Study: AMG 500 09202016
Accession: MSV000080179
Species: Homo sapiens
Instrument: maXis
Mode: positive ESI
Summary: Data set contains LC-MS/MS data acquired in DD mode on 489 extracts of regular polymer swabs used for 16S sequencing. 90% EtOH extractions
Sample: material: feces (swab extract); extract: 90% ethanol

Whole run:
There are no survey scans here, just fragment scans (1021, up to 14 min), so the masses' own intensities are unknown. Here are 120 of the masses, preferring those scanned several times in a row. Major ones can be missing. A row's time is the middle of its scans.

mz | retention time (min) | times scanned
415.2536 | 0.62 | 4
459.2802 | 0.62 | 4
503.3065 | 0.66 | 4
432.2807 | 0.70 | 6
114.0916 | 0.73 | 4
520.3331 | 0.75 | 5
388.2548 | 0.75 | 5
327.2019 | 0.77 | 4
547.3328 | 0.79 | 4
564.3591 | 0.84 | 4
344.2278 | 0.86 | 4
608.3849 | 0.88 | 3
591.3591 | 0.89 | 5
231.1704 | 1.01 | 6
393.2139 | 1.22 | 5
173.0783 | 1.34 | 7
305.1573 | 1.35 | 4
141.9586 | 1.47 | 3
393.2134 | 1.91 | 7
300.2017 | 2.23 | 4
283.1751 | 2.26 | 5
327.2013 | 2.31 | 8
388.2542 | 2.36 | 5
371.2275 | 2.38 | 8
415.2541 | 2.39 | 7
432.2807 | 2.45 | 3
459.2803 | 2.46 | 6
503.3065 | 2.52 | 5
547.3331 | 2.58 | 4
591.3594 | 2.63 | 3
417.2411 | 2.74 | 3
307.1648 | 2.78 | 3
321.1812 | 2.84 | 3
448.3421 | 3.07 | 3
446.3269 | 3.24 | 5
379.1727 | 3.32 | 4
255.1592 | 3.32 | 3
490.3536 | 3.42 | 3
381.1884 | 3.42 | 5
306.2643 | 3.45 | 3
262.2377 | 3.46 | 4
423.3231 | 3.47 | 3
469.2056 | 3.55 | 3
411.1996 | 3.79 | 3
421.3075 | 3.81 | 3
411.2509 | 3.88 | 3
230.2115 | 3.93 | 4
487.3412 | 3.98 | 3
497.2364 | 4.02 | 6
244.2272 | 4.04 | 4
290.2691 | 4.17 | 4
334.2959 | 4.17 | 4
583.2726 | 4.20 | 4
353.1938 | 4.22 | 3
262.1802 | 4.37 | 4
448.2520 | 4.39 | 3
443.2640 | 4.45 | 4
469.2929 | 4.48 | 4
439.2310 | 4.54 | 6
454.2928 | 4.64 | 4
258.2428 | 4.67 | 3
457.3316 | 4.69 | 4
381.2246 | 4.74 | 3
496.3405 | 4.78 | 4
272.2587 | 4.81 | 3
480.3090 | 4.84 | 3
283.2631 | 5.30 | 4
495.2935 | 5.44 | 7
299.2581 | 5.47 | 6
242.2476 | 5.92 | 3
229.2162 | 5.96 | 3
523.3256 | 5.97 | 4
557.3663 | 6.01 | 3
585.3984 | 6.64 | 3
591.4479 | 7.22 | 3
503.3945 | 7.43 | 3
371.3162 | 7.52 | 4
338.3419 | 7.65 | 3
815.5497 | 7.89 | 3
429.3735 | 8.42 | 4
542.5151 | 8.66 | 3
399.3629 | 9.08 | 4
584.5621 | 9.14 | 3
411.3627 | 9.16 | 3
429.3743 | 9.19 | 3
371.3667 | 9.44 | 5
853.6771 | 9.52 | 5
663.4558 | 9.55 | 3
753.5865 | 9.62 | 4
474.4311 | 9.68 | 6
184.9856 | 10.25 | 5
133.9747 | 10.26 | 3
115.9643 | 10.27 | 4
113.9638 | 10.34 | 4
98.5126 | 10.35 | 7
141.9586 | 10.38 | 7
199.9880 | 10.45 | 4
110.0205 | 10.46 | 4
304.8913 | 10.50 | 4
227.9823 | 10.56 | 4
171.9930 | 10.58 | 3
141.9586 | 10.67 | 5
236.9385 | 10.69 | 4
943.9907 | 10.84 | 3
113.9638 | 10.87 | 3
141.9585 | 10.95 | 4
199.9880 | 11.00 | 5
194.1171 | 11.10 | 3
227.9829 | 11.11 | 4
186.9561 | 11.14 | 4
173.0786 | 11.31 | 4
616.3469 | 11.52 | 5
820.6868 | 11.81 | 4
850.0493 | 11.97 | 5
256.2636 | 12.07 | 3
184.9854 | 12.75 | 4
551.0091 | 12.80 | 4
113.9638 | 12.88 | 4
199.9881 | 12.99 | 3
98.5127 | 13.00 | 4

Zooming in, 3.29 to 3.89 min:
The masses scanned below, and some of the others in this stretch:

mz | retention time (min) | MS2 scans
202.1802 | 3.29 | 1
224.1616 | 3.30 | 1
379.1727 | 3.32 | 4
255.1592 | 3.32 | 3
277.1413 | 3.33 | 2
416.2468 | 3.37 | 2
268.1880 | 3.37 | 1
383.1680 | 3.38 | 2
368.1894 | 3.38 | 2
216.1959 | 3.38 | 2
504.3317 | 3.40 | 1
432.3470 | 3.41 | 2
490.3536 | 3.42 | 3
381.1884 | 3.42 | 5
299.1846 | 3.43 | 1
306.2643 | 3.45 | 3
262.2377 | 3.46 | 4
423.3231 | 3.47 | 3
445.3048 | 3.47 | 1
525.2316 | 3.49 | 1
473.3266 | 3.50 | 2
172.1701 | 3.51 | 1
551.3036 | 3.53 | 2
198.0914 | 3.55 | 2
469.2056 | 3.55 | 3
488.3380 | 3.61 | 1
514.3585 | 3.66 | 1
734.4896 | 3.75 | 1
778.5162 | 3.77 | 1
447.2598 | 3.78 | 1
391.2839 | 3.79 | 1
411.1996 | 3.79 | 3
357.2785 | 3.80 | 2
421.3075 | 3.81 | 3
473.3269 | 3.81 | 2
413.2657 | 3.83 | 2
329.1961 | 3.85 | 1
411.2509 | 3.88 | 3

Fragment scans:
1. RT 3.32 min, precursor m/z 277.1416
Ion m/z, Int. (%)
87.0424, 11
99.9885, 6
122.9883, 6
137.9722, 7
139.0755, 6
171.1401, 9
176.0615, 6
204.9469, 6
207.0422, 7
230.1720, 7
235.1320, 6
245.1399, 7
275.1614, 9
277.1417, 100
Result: Composition C14H22NaO4+; not identified further. Another ion of the same compound would help confirm this.

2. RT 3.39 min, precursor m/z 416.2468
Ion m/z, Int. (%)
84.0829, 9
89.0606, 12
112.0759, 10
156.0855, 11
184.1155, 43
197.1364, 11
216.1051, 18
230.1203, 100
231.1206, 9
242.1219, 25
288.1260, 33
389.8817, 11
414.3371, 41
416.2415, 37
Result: By mass alone: 112.0759 C6H10NO+. No confident formula. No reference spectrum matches.

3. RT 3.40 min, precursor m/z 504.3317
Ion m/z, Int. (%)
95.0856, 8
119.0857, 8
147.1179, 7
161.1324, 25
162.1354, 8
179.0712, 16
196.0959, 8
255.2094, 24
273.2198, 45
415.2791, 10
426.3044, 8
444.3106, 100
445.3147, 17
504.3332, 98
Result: Best ion formula, uncertain: C29H46NO6+. A better scan would help confirm this.
Peak assignments:
m/z 504.3332 precursor
m/z 444.3106 C27H42NO4+ loss of C2H4O2
m/z 179.0712 C10H11O3+
m/z 161.1324 C12H17+
m/z 147.1179 C11H15+
m/z 119.0857 C9H11+
m/z 95.0856 C7H11+

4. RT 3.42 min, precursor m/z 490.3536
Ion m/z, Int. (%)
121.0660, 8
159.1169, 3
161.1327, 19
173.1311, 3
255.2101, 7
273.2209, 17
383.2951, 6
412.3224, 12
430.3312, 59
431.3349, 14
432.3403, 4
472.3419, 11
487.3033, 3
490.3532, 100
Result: Composition C29H48NO5+; not identified further. Class: Steroids and steroid derivatives.
Peak assignments:
m/z 490.3532 precursor
m/z 472.3419 C29H46NO4+ loss of H2O
m/z 430.3312 C27H44NO3+ loss of C2H4O2
m/z 412.3224 C27H42NO2+ loss of C2H6O3
m/z 383.2951 C26H39O2+
m/z 273.2209 C19H29O+
m/z 255.2101 C19H27+
m/z 161.1327 C12H17+
m/z 159.1169 C12H15+

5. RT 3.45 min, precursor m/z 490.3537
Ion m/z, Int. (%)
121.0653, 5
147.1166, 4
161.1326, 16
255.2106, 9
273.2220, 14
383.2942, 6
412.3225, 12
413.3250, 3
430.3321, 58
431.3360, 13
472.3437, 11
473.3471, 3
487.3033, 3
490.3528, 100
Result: Composition C29H48NO5+; not identified further. Class: Steroids and steroid derivatives.
Peak assignments:
m/z 490.3528 precursor
m/z 472.3437 C29H46NO4+ loss of H2O
m/z 430.3321 C27H44NO3+ loss of C2H4O2
m/z 412.3225 C27H42NO2+ loss of C2H6O3
m/z 383.2942 C26H39O2+
m/z 273.2220 C19H29O+
m/z 255.2106 C19H27+
m/z 161.1326 C12H17+
m/z 147.1166 C11H15+
m/z 121.0653 C8H9O+

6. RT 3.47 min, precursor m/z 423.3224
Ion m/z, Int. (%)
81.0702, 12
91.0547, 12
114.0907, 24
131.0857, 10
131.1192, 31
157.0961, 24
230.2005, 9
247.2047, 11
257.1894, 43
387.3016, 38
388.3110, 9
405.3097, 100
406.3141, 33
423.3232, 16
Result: Mass differences fit 2 H2O to 387.3016. By mass alone: 131.0857 C10H11+, 91.0547 C7H7+, 81.0702 C6H9+. No confident formula. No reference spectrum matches.

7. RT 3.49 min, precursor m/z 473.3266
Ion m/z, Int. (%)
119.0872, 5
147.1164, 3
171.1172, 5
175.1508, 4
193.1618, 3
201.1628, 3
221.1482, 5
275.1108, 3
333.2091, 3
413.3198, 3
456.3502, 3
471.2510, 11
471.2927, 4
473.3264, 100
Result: Best ion formula, uncertain: C29H45O5+.

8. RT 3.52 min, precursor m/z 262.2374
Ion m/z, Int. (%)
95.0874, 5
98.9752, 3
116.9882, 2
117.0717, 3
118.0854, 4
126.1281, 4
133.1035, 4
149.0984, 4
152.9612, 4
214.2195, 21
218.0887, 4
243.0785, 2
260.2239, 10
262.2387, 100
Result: Best ion formula, uncertain: C14H32NO3+. A better scan would help confirm this.

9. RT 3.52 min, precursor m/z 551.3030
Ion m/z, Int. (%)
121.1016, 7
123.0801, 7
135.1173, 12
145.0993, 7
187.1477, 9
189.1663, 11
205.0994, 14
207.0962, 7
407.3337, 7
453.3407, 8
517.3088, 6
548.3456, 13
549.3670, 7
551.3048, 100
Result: By mass alone: 135.1173 C10H15+, 123.0801 C8H11O+, 121.1016 C9H13+. No confident formula. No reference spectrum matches.

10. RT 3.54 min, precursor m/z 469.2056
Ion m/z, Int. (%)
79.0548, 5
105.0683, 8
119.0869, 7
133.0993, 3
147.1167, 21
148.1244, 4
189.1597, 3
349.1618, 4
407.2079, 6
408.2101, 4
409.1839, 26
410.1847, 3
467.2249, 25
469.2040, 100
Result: Mass differences fit C2H4O2 to 409.1839. By mass alone: 147.1167 C11H15+, 79.0548 C6H7+. No confident formula. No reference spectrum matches.

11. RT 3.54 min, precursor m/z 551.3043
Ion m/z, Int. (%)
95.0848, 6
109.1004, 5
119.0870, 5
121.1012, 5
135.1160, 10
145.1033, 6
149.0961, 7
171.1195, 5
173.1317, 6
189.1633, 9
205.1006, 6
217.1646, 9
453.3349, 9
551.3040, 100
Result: Best ion formula, uncertain: C30H47O7S+.

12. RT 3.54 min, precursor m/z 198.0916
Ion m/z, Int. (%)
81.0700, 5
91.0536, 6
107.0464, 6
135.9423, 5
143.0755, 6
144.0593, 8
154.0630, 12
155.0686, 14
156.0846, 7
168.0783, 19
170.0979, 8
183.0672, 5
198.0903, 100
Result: Best ion formula, uncertain: C13H12NO+.

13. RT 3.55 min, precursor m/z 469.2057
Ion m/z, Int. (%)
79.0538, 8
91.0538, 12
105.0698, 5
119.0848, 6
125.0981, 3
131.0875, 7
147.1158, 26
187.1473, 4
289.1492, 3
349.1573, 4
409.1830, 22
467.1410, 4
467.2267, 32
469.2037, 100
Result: By mass alone: 105.0698 C8H9+, 91.0538 C7H7+, 79.0538 C6H7+. Often a marker: 91.0538 (benzyl or tropylium); isomers are possible. No confident formula. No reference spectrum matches.

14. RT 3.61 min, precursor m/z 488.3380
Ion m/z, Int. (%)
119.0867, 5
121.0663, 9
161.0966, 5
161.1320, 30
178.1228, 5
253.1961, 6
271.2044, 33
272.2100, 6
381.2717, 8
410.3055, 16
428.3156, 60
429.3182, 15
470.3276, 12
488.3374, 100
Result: Likely formula C29H45NO5 ([M+H]+, ion C29H46NO5+). Class: Steroids and steroid derivatives.
Peak assignments:
m/z 488.3374 precursor
m/z 470.3276 C29H44NO4+ loss of H2O
m/z 428.3156 C27H42NO3+ loss of C2H4O2
m/z 410.3055 C27H40NO2+ loss of C2H6O3
m/z 253.1961 C19H25+
m/z 178.1228 C11H16NO+
m/z 161.1320 C12H17+
m/z 161.0966 C11H13O+

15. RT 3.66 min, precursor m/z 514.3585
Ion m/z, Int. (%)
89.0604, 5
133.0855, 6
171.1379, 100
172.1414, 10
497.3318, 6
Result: [M+NH4]+ of C24H48O10; best candidate, uncertain: CCCCCCCC(=O)OCCOCCOCCOCCOCCOCCOCCOCCO.
Peak assignments:
m/z 497.3318 C24H49O10+ loss of NH3
m/z 171.1379 C10H19O2+
m/z 133.0855 C6H13O3+
m/z 89.0604 C4H9O2+
Ranked candidates for C24H48O10 [M+NH4]+:
CCCCCCCC(=O)OCCOCCOCCOCCOCCOCCOCCOCCO (0.69)
something else (0.31)

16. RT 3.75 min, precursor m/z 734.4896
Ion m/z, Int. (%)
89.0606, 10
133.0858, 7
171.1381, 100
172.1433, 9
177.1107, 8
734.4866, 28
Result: [M+NH4]+ of C34H68O15, probably CCCCCCCC(=O)OCCOCCOCCOCCOCCOCCOCCOCCOCCOCCOCCOCCOCCO.
Peak assignments:
m/z 734.4866 precursor
m/z 171.1381 C10H19O2+ from *CCOC(=O)CCCCCCC
m/z 133.0858 C6H13O3+ from *CCOCCOCCO
m/z 89.0606 C4H9O2+ from *CCOCCO
Ranked candidates for C34H68O15 [M+NH4]+:
CCCCCCCC(=O)OCCOCCOCCOCCOCCOCCOCCOCCOCCOCCOCCOCCOCCO (0.73)
CCCCC(CC)C(=O)OCCOCCOCCOCCOCCOCCOCCOCCOCCOCCOCCOCCOCCO (0.04)
something else (0.23)

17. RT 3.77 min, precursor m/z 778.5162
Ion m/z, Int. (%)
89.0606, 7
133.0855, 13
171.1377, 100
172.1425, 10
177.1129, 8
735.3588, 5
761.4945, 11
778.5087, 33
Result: [M+NH4]+ of C36H72O16; best candidate, uncertain: CCCCCCCC(=O)OCCOCCOCCOCCOCCOCCOCCOCCOCCOCCOCCOCCOCCOCCO. Class: Fatty Acyls.
Peak assignments:
m/z 778.5087 precursor
m/z 177.1129 C8H17O4+
m/z 171.1377 C10H19O2+
m/z 133.0855 C6H13O3+
m/z 89.0606 C4H9O2+
Ranked candidates for C36H72O16 [M+NH4]+:
CCCCCCCC(=O)OCCOCCOCCOCCOCCOCCOCCOCCOCCOCCOCCOCCOCCOCCO (0.70)
CCCCC(CC)C(=O)OCCOCCOCCOCCOCCOCCOCCOCCOCCOCCOCCOCCOCCOCCO (0.04)
something else (0.26)

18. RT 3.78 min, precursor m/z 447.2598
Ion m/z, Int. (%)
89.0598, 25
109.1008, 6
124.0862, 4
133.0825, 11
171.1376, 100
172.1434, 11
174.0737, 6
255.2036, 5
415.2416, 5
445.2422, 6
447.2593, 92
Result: By mass alone: 109.1008 C8H13+, 89.0598 C4H9O2+. Often a marker: 89.0598 (polyethylene glycol unit); isomers are possible. No confident formula. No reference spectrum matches.

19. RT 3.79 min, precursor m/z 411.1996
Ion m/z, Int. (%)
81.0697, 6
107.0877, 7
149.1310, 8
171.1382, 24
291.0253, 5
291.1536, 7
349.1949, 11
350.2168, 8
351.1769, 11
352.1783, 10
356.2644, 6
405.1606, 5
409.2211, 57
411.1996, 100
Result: Composition C19H32NaO8+; not identified further. A better scan would help confirm this.

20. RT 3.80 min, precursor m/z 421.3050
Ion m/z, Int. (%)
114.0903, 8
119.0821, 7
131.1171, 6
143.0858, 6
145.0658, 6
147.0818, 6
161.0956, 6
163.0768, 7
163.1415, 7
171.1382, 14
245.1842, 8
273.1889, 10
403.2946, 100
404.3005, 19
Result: Best ion formula, uncertain: C24H41N2O4+. A better scan would help confirm this.
Peak assignments:
m/z 403.2946 C24H39N2O3+ loss of H2O
m/z 171.1382 C10H19O2+
m/z 161.0956 C11H13O+
m/z 145.0658 C10H9O+
m/z 143.0858 C11H11+
m/z 131.1171 C6H15N2O+
m/z 119.0821 C4H11N2O2+

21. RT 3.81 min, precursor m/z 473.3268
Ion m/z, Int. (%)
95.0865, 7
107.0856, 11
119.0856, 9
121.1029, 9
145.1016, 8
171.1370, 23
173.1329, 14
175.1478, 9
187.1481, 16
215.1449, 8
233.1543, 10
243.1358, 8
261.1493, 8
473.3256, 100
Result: Best ion formula, uncertain: C29H45O5+.

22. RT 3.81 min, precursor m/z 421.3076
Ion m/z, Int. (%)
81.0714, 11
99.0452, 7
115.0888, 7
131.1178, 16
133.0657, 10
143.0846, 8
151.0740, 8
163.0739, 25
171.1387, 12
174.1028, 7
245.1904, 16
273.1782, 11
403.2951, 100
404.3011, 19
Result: Tentative formulas, best first: C24H41N2O4+, score 0.51. The first would be C24H40N2O4 as [M+H]+. Assuming C24H41N2O4+: fragments: 403.2951 C24H39N2O3+, 245.1904 C17H25O+, 171.1387 C10H19O2+, 133.0657 C9H9O+, 131.1178 C6H15N2O+. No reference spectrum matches.

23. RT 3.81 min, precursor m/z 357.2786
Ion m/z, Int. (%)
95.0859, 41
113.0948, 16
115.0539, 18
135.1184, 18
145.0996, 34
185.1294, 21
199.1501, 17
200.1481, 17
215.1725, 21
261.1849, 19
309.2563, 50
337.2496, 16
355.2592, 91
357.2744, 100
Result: By mass alone: 115.0539 C9H7+, 95.0859 C7H11+. No confident formula. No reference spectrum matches.

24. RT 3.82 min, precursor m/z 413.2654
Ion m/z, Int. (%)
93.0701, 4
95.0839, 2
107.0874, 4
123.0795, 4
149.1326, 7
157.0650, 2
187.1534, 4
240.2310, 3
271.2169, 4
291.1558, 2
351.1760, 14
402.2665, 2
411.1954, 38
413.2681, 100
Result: Best ion formula, uncertain: C24H38NaO4+. A better scan would help confirm this.

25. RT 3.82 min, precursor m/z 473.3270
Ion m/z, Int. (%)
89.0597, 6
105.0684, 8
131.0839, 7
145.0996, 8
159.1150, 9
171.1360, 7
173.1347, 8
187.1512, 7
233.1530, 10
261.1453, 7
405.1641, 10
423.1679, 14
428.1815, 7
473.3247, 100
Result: Best ion formula, uncertain: C29H45O5+. A better scan would help confirm this.

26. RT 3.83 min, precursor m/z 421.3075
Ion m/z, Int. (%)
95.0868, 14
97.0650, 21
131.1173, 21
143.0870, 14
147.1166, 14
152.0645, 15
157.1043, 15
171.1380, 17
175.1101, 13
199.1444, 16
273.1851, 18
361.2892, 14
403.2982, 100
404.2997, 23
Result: Best ion formula, uncertain: C24H41N2O4+. A better scan would help confirm this.

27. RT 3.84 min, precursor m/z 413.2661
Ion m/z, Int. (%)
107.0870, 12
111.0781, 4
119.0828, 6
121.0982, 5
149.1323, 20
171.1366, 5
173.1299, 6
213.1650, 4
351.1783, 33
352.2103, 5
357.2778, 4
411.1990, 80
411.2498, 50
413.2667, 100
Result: Best ion formula, uncertain: C24H38NaO4+.

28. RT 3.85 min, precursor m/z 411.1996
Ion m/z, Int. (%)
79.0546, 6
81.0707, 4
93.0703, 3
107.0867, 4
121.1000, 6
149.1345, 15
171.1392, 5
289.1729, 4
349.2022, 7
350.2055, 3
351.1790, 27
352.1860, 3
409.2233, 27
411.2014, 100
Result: Likely formula C19H32O8 ([M+Na]+, ion C19H32NaO8+).

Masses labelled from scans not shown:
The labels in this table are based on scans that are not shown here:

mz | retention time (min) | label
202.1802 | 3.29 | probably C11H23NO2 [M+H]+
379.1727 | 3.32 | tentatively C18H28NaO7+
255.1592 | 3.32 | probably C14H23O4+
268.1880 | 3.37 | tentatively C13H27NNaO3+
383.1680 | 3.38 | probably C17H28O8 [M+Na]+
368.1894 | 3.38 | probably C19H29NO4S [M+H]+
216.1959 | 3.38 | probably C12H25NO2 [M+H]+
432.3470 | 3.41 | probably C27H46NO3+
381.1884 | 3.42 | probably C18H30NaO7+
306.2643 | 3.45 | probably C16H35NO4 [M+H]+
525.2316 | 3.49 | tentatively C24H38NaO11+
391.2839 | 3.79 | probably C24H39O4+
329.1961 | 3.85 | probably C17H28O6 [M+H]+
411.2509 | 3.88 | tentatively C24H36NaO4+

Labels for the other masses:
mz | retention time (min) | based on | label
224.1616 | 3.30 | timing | probably [M+Na]+ of the molecule that gives 202.1802 (C11H23NO2)
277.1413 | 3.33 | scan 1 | probably C14H22NaO4+
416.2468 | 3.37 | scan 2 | unassigned
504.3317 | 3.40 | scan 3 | tentatively C29H46NO6+
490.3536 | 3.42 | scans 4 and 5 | C29H48NO5+
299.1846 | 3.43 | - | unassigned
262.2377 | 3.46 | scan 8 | tentatively C14H32NO3+
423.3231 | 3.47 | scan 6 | unassigned
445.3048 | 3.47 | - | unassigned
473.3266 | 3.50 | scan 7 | tentatively C29H45O5+
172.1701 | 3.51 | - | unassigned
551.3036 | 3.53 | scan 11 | tentatively C30H47O7S+
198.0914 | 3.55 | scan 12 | tentatively C13H12NO+
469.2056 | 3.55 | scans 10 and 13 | unassigned
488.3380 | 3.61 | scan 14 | probably C29H45NO5 [M+H]+
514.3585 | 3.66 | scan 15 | tentatively CCCCCCCC(=O)OCCOCCOCCOCCOCCOCCOCCOCCO, C24H48O10 [M+NH4]+, usually a lab contaminant
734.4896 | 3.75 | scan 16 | likely CCCCCCCC(=O)OCCOCCOCCOCCOCCOCCOCCOCCOCCOCCOCCOCCOCCO, C34H68O15 [M+NH4]+, usually a lab contaminant
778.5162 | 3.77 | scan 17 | tentatively CCCCCCCC(=O)OCCOCCOCCOCCOCCOCCOCCOCCOCCOCCOCCOCCOCCOCCO, C36H72O16 [M+NH4]+, usually a lab contaminant
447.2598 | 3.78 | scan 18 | unassigned
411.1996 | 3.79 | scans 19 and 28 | probably C19H32O8 [M+Na]+
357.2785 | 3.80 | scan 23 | unassigned
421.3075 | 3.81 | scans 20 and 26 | tentatively C24H41N2O4+
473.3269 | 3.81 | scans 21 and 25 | tentatively C29H45O5+
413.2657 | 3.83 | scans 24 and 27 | tentatively C24H38NaO4+

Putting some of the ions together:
- At 3.29 min, 2 masses probably come from one molecule, C11H23NO2: 202.1802 [M+H]+ and 224.1616 [M+Na]+.